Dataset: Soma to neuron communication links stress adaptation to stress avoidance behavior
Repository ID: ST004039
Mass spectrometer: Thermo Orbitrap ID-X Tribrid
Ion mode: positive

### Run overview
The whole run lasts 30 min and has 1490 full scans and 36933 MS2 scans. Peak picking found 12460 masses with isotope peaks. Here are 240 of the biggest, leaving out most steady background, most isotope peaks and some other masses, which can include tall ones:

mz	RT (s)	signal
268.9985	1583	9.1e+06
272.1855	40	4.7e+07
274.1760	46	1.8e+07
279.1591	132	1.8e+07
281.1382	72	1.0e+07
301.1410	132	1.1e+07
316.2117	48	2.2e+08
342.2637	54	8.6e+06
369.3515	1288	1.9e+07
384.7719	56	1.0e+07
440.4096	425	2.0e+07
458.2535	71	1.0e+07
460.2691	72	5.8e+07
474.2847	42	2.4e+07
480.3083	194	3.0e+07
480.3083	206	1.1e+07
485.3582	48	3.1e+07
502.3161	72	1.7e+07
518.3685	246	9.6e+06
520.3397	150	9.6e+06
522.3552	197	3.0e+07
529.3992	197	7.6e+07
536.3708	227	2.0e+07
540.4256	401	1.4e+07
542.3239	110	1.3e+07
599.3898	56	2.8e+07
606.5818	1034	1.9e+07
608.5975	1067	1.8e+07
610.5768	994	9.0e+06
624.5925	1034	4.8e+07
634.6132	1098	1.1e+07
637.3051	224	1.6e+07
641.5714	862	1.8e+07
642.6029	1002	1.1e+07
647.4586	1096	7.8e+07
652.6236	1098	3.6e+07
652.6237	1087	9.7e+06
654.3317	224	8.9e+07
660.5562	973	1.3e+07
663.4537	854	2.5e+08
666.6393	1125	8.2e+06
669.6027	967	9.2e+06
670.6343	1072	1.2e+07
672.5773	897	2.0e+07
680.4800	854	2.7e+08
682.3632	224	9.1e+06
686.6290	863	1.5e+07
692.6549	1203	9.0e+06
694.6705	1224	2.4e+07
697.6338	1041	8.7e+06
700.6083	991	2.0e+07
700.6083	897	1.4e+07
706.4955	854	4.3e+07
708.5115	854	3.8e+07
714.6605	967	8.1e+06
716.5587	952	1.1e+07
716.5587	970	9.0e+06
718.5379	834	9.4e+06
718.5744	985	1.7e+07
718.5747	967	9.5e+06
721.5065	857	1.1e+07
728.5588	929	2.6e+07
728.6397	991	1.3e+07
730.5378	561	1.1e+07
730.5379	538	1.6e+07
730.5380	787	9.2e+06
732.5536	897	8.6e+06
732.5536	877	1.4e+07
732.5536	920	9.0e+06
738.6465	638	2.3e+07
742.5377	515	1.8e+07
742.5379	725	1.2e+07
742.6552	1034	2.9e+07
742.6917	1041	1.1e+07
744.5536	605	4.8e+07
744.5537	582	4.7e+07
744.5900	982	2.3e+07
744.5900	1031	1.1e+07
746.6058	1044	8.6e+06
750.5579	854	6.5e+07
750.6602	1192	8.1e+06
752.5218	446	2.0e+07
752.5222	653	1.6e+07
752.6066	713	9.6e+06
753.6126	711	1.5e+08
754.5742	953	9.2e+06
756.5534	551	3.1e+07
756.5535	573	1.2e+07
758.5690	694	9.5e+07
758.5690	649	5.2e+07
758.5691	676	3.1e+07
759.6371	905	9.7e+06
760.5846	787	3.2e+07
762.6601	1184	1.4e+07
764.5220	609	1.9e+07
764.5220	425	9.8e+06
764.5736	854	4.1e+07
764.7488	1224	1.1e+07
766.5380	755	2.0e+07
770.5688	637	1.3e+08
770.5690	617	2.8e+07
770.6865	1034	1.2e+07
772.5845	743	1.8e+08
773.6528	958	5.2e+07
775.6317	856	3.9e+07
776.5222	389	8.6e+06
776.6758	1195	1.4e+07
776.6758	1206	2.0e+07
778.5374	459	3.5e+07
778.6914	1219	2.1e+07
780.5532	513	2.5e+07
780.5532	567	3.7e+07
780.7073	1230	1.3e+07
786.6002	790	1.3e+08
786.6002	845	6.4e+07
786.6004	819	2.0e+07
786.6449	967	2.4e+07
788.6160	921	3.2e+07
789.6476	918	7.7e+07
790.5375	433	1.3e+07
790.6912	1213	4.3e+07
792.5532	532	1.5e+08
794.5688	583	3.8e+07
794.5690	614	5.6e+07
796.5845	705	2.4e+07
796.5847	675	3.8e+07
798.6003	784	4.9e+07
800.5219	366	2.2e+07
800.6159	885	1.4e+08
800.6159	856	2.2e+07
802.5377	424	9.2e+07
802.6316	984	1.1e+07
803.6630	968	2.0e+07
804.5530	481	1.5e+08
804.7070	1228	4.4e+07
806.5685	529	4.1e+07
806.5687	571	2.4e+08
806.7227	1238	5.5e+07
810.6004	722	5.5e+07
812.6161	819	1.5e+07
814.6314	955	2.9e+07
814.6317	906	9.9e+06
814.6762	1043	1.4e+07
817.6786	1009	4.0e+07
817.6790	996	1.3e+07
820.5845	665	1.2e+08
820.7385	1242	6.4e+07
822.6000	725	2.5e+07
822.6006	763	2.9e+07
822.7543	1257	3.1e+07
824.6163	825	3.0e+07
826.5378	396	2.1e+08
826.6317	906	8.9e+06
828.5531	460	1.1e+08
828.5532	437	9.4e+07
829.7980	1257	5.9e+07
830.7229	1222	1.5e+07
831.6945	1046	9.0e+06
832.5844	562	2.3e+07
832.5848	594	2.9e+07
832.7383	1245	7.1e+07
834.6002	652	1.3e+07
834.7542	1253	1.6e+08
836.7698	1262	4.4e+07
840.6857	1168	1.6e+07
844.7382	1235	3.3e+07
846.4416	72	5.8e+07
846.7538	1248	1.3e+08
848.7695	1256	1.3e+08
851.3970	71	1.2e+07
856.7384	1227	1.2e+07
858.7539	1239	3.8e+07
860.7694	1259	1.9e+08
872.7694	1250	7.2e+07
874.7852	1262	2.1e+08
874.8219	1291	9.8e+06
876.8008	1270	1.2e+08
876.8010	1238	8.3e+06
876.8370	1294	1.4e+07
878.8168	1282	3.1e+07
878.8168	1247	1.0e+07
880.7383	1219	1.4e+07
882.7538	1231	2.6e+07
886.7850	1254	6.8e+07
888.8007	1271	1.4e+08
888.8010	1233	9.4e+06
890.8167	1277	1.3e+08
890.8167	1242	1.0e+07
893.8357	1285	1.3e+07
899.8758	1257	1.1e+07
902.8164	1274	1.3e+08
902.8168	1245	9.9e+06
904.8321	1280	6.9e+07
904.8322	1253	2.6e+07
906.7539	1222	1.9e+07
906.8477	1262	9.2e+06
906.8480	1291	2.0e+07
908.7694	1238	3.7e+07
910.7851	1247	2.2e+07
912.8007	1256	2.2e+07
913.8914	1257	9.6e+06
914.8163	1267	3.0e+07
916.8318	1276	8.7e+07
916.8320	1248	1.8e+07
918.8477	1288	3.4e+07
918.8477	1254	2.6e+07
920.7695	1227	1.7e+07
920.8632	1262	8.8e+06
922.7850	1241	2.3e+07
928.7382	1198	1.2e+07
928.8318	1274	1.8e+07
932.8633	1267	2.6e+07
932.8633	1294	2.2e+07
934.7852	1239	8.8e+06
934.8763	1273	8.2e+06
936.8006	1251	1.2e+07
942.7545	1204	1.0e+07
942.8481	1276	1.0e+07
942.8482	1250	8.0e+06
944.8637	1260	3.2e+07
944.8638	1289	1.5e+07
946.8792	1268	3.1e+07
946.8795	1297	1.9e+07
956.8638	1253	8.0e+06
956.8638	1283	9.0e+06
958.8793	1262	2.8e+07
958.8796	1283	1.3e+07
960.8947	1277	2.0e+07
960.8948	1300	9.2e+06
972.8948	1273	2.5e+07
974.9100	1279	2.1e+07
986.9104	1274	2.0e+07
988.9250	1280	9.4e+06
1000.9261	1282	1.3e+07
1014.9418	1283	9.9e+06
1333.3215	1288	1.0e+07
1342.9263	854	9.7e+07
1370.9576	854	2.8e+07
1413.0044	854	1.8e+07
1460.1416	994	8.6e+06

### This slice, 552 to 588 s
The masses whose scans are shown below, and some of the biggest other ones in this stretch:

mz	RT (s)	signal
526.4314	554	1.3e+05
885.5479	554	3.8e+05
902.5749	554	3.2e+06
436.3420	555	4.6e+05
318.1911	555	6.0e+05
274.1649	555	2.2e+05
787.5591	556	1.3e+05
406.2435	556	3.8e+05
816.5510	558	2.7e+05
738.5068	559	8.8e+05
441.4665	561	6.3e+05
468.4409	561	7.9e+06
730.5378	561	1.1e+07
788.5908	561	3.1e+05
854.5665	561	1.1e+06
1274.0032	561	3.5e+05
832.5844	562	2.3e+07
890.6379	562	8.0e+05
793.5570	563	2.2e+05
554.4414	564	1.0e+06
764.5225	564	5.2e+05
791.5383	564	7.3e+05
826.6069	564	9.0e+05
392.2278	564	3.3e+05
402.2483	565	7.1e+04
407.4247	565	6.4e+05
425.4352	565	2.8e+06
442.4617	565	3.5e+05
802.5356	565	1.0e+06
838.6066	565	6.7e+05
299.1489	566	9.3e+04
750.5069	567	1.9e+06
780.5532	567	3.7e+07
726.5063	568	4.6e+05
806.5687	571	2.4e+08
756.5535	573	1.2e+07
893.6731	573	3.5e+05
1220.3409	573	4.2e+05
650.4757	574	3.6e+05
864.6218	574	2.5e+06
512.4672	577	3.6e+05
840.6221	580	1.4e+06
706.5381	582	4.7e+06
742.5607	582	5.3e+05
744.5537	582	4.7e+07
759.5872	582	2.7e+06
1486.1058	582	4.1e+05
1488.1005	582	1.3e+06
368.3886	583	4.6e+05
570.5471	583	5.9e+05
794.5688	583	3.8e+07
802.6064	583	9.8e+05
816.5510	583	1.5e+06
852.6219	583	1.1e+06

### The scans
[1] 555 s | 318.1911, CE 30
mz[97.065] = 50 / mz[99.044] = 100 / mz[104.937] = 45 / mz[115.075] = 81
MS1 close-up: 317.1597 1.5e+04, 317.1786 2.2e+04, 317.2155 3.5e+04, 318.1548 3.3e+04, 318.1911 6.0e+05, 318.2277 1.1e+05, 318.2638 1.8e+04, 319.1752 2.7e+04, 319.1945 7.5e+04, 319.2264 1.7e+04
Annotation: Ion formula probably C15H28NO6+.
Fragment ions:
  115.075: C6H11O2+
  99.044: C5H7O2+
  97.065: C6H9O+

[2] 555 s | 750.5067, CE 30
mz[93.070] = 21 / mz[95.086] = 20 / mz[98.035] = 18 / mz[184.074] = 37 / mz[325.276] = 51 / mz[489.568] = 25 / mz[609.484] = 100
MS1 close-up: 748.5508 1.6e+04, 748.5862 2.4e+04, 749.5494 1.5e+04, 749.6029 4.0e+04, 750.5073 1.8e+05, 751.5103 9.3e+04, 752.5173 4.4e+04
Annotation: The ion is C42H73NO8P+. Class: Glycerophospholipids.
Fragment ions:
  325.276: C23H35N+•
  184.074: C5H15NO4P+
  95.086: C7H11+
  93.070: C7H9+

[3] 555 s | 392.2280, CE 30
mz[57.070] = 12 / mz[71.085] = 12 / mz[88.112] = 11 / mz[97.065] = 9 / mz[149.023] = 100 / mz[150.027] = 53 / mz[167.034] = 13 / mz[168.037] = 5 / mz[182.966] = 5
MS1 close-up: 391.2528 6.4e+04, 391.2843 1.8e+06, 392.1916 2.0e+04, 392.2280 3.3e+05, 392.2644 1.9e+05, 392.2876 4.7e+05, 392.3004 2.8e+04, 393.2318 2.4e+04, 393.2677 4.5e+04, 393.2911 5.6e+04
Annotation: Ion formula probably C18H34NO8+. The call may need more than this one scan. The spectrum may be mixed.
Fragment ions:
  167.034: C8H7O4+
  149.023: C8H5O3+
  97.065: C6H9O+
  71.085: C5H11+
  57.070: C4H9+

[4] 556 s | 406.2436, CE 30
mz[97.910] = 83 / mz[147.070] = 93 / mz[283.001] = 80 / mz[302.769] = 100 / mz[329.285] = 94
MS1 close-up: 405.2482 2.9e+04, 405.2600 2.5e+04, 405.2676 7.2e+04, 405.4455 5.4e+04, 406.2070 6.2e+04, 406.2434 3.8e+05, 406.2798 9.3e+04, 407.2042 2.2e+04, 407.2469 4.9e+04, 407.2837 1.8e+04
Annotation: Ion formula probably C19H36NO8+. A better scan would help confirm this. Some main peaks are unassigned, so the spectrum may be mixed.

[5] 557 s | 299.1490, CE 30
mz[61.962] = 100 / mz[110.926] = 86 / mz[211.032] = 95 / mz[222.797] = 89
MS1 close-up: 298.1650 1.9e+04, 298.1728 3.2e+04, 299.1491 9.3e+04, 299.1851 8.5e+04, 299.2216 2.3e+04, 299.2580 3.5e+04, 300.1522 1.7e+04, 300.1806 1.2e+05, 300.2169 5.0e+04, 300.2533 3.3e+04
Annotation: Ion formula probably C15H23O6+. This ion alone may not settle the call. Some main peaks are unassigned, so the spectrum may be mixed. The spectrum may be mixed.

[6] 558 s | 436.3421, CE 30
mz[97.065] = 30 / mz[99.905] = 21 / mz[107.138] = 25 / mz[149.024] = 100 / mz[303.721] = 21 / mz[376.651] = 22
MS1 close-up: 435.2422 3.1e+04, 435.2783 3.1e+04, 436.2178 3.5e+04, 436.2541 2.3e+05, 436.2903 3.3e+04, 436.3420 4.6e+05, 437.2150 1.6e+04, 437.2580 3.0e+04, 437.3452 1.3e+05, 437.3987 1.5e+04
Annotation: Ion formula probably C26H46NO4+.
Fragment ions:
  149.024: C8H5O3+
  97.065: C6H9O+

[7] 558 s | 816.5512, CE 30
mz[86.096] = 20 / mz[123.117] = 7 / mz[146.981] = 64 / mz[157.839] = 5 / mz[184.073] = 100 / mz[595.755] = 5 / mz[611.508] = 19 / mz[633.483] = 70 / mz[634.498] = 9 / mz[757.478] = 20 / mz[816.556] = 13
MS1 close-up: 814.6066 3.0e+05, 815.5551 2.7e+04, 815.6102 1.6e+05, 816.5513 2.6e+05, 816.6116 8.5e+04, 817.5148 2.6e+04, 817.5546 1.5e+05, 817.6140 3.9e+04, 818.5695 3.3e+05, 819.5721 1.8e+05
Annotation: Ion formula probably C45H80NNaO8P+. Class: Glycerophospholipids.
Fragment ions:
  816.556: C45H80NNaO8P+ precursor
  757.478: C42H71NaO8P+ (C3H9N lost)
  146.981: C2H5NaO4P+
  123.117: C9H15+
  86.096: C5H12N+

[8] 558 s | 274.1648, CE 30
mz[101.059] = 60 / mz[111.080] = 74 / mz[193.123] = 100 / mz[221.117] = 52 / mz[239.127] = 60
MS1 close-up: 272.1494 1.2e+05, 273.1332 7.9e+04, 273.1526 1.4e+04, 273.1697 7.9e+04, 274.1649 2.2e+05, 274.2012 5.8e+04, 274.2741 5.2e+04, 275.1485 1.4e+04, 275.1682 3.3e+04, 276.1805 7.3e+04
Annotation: The ion is C13H24NO5+. A better scan would help confirm this.
Fragment ions:
  239.127: C13H19O4+ (H2O + NH3 lost)
  221.117: C13H17O3+ (2 H2O + NH3 lost)
  111.080: C7H11O+ (C6H13NO4 lost)
  101.059: C5H9O2+ (C8H15NO3 lost)

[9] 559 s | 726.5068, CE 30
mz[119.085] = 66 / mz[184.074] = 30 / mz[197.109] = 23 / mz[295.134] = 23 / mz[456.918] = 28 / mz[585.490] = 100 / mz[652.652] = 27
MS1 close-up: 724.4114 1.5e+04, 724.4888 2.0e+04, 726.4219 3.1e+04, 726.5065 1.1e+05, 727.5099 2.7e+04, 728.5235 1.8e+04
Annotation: Ion formula probably C40H73NO8P+.

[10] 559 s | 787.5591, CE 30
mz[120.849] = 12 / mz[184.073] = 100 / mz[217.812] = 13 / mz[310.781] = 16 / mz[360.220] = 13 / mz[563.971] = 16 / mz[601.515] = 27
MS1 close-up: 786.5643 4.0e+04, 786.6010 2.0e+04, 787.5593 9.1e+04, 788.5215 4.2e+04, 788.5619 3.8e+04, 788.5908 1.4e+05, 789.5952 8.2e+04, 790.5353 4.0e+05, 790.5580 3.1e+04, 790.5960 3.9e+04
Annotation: A weak lead: PC 34:4;O, C42H76NO9P, [M+NH4]+.
Fragment ions:
  601.515: C34H69N2O6+ (C8H11O3P lost)
  184.073: C5H15NO4P+

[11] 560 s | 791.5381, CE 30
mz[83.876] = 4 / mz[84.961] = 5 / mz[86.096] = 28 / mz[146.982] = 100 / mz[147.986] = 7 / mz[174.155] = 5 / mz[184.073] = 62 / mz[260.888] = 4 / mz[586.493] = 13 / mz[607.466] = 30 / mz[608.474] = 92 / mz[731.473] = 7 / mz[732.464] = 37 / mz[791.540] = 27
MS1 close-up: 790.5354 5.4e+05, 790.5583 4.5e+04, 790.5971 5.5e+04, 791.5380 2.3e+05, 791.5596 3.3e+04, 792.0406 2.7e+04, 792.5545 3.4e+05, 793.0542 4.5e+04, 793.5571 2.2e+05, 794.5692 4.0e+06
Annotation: Ion formula probably C43H78NNaO8P+.

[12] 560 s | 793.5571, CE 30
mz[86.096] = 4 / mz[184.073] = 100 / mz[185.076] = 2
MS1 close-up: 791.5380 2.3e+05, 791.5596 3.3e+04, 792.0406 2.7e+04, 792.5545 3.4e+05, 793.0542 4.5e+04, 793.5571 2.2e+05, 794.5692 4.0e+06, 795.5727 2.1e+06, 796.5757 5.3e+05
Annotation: Ion formula probably C45H79NO8P+.

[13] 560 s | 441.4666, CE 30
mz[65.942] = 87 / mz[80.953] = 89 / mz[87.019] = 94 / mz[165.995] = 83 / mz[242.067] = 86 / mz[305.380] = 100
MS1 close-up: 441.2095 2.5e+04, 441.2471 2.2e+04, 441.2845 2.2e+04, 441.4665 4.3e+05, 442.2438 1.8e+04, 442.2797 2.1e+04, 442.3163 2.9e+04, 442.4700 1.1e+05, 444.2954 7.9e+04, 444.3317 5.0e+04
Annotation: Ion formula probably C29H61O2+. A better scan would help confirm this. Some main peaks are unassigned, so the spectrum may be mixed.

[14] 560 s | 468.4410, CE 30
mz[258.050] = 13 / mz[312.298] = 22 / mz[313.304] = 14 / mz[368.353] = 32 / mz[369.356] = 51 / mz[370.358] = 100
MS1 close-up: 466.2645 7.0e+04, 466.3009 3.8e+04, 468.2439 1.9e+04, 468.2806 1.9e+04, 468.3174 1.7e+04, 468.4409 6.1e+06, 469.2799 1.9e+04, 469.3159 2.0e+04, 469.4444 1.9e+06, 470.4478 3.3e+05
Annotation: Ion formula probably C29H58NO3+.

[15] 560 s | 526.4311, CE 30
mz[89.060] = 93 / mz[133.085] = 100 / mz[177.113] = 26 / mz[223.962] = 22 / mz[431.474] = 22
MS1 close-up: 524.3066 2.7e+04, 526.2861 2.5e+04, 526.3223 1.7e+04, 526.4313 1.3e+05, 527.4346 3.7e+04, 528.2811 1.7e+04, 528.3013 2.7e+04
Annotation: Ion formula probably C27H60NO8+. Class: Organooxygen compounds.

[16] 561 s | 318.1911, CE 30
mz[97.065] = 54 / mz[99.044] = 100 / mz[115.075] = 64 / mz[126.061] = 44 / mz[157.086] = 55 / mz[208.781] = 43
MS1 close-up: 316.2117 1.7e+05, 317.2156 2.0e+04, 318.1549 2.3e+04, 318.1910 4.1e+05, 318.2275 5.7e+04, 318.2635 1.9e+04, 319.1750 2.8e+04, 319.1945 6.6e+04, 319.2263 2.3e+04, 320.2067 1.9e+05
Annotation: C15H28NO6+; most likely C15H24O6 as [M+NH4]+. No structure assigned.
Fragment ions:
  157.086: C8H13O3+ (C7H15NO3 lost)
  115.075: C6H11O2+
  99.044: C5H7O2+
  97.065: C6H9O+

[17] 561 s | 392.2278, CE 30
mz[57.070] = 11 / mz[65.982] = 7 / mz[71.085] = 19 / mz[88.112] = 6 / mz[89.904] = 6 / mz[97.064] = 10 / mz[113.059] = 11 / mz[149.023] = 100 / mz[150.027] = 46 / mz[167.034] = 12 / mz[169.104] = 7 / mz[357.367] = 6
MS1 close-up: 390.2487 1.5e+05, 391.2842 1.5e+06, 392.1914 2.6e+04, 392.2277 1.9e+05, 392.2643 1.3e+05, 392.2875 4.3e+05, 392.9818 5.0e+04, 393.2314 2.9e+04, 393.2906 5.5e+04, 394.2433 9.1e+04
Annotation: Ion formula probably C18H34NO8+. The call may need more than this one scan. The spectrum may be mixed.
Fragment ions:
  167.034: C8H7O4+
  149.023: C8H5O3+
  113.059: C6H9O2+
  97.064: C6H9O+
  71.085: C5H11+
  57.070: C4H9+

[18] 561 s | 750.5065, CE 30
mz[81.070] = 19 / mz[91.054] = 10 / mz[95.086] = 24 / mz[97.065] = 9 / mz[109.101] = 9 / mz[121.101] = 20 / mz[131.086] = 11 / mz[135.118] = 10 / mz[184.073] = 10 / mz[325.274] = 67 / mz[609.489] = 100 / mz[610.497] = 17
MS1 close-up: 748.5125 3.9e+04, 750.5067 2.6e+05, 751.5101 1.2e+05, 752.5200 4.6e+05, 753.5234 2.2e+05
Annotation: The ion is C42H73NO8P+. Class: Glycerophospholipids.
Fragment ions:
  325.274: C20H37O3+
  184.073: C5H15NO4P+
  131.086: C10H11+
  121.101: C9H13+
  109.101: C8H13+
  97.065: C6H9O+
  95.086: C7H11+
  91.054: C7H7+
  81.070: C6H9+

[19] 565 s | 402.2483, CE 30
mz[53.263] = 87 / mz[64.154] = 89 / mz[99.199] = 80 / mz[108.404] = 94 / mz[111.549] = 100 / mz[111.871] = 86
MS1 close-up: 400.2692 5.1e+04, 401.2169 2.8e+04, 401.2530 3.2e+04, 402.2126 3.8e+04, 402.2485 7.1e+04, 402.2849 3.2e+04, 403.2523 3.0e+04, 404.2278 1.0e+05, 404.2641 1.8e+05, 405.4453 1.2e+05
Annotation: Ion formula probably C20H36NO7+. This ion alone may not settle the call. Some main peaks are unassigned, so the spectrum may be mixed.

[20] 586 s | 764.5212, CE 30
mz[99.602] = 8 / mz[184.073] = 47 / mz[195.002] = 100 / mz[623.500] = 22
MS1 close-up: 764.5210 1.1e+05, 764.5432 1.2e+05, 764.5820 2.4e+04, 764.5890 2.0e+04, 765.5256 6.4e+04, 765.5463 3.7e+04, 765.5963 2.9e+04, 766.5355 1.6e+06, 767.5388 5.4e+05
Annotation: Ion formula probably C43H75NO8P+. The spectrum may be mixed.

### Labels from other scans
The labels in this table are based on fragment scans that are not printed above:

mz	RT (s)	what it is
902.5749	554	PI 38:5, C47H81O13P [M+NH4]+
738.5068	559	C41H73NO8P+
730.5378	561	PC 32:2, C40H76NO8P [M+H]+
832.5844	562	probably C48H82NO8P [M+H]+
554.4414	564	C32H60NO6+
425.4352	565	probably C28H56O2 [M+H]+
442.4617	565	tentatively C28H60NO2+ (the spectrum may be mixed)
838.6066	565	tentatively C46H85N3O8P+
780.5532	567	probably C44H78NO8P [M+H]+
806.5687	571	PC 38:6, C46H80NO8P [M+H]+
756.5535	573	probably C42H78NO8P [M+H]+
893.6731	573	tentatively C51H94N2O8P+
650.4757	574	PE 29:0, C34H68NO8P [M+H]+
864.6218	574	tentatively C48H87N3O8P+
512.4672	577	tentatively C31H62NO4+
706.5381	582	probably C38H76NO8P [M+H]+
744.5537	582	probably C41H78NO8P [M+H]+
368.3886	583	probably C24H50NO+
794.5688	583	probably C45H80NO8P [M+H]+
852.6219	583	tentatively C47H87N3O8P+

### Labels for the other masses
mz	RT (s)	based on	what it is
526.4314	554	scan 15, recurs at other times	tentatively C27H60NO8+ (perhaps background, or a peak's tail)
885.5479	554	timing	probably [M+H]+ of the molecule that gives 902.5749 (PI 38:5)
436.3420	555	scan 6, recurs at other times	tentatively C26H46NO4+ (perhaps background, or a peak's tail)
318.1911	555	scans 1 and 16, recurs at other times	probably C15H24O6 [M+NH4]+ (perhaps background, or a peak's tail)
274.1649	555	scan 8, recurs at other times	probably C13H24NO5+ (perhaps background, or a peak's tail)
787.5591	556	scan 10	tentatively PC 34:4;O, C42H76NO9P [M+NH4]+
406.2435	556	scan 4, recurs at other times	tentatively C19H36NO8+ (the spectrum may be mixed) (perhaps background, or a peak's tail)
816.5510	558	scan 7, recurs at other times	tentatively C45H80NNaO8P+ (perhaps background, or a peak's tail)
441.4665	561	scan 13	tentatively C29H61O2+ (the spectrum may be mixed)
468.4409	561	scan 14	tentatively C29H58NO3+
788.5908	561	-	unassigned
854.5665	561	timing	probably [M+Na]+ of the molecule that gives 832.5844 (C48H82NO8P)
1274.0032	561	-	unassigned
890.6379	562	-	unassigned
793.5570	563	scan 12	perhaps an isotope peak of C45H79NO8P+
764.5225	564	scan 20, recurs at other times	tentatively C43H75NO8P+ (the spectrum may be mixed) (perhaps background, or a peak's tail)
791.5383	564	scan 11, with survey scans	probably an isotope peak of 790.5353
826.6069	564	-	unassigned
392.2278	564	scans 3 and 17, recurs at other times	tentatively C18H34NO8+ (the spectrum may be mixed) (perhaps background, or a peak's tail)
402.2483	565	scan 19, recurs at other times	tentatively C20H36NO7+ (the spectrum may be mixed) (perhaps background, or a peak's tail)
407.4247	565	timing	probably [M+H-H2O]+ of the molecule that gives 425.4352 (C28H56O2)
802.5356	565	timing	probably [M+Na]+ of the molecule that gives 780.5532 (C44H78NO8P)
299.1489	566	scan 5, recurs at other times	tentatively C15H23O6+ (the spectrum may be mixed) (perhaps background, or a peak's tail)
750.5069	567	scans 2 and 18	C42H73NO8P+
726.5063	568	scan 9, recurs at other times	tentatively C40H73NO8P+ (perhaps background, or a peak's tail)
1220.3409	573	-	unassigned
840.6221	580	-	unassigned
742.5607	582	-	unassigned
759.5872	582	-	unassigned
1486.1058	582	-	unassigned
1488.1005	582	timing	probably [2M+H]+ of the molecule that gives 744.5537 (C41H78NO8P)
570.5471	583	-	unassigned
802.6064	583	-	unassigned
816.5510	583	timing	probably [M+Na]+ of the molecule that gives 794.5688 (C45H80NO8P)

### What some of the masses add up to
- At 554 s, 2 masses probably come from one molecule, PI 38:5 (C47H81O13P): 902.5749 [M+NH4]+ and 885.5479 [M+H]+.
- At 562 s, 2 masses probably come from one molecule, C48H82NO8P: 832.5844 [M+H]+ and 854.5665 [M+Na]+.
- At 565 s, 2 masses probably come from one molecule, C28H56O2: 425.4352 [M+H]+ and 407.4247 [M+H-H2O]+.
- At 567 s, 2 masses probably come from one molecule, C44H78NO8P: 780.5532 [M+H]+ and 802.5356 [M+Na]+.
- At 582 s, 2 masses probably come from one molecule, C41H78NO8P: 744.5537 [M+H]+ and 1488.1005 [2M+H]+.
- At 583 s, 2 masses probably come from one molecule, C45H80NO8P: 794.5688 [M+H]+ and 816.5510 [M+Na]+.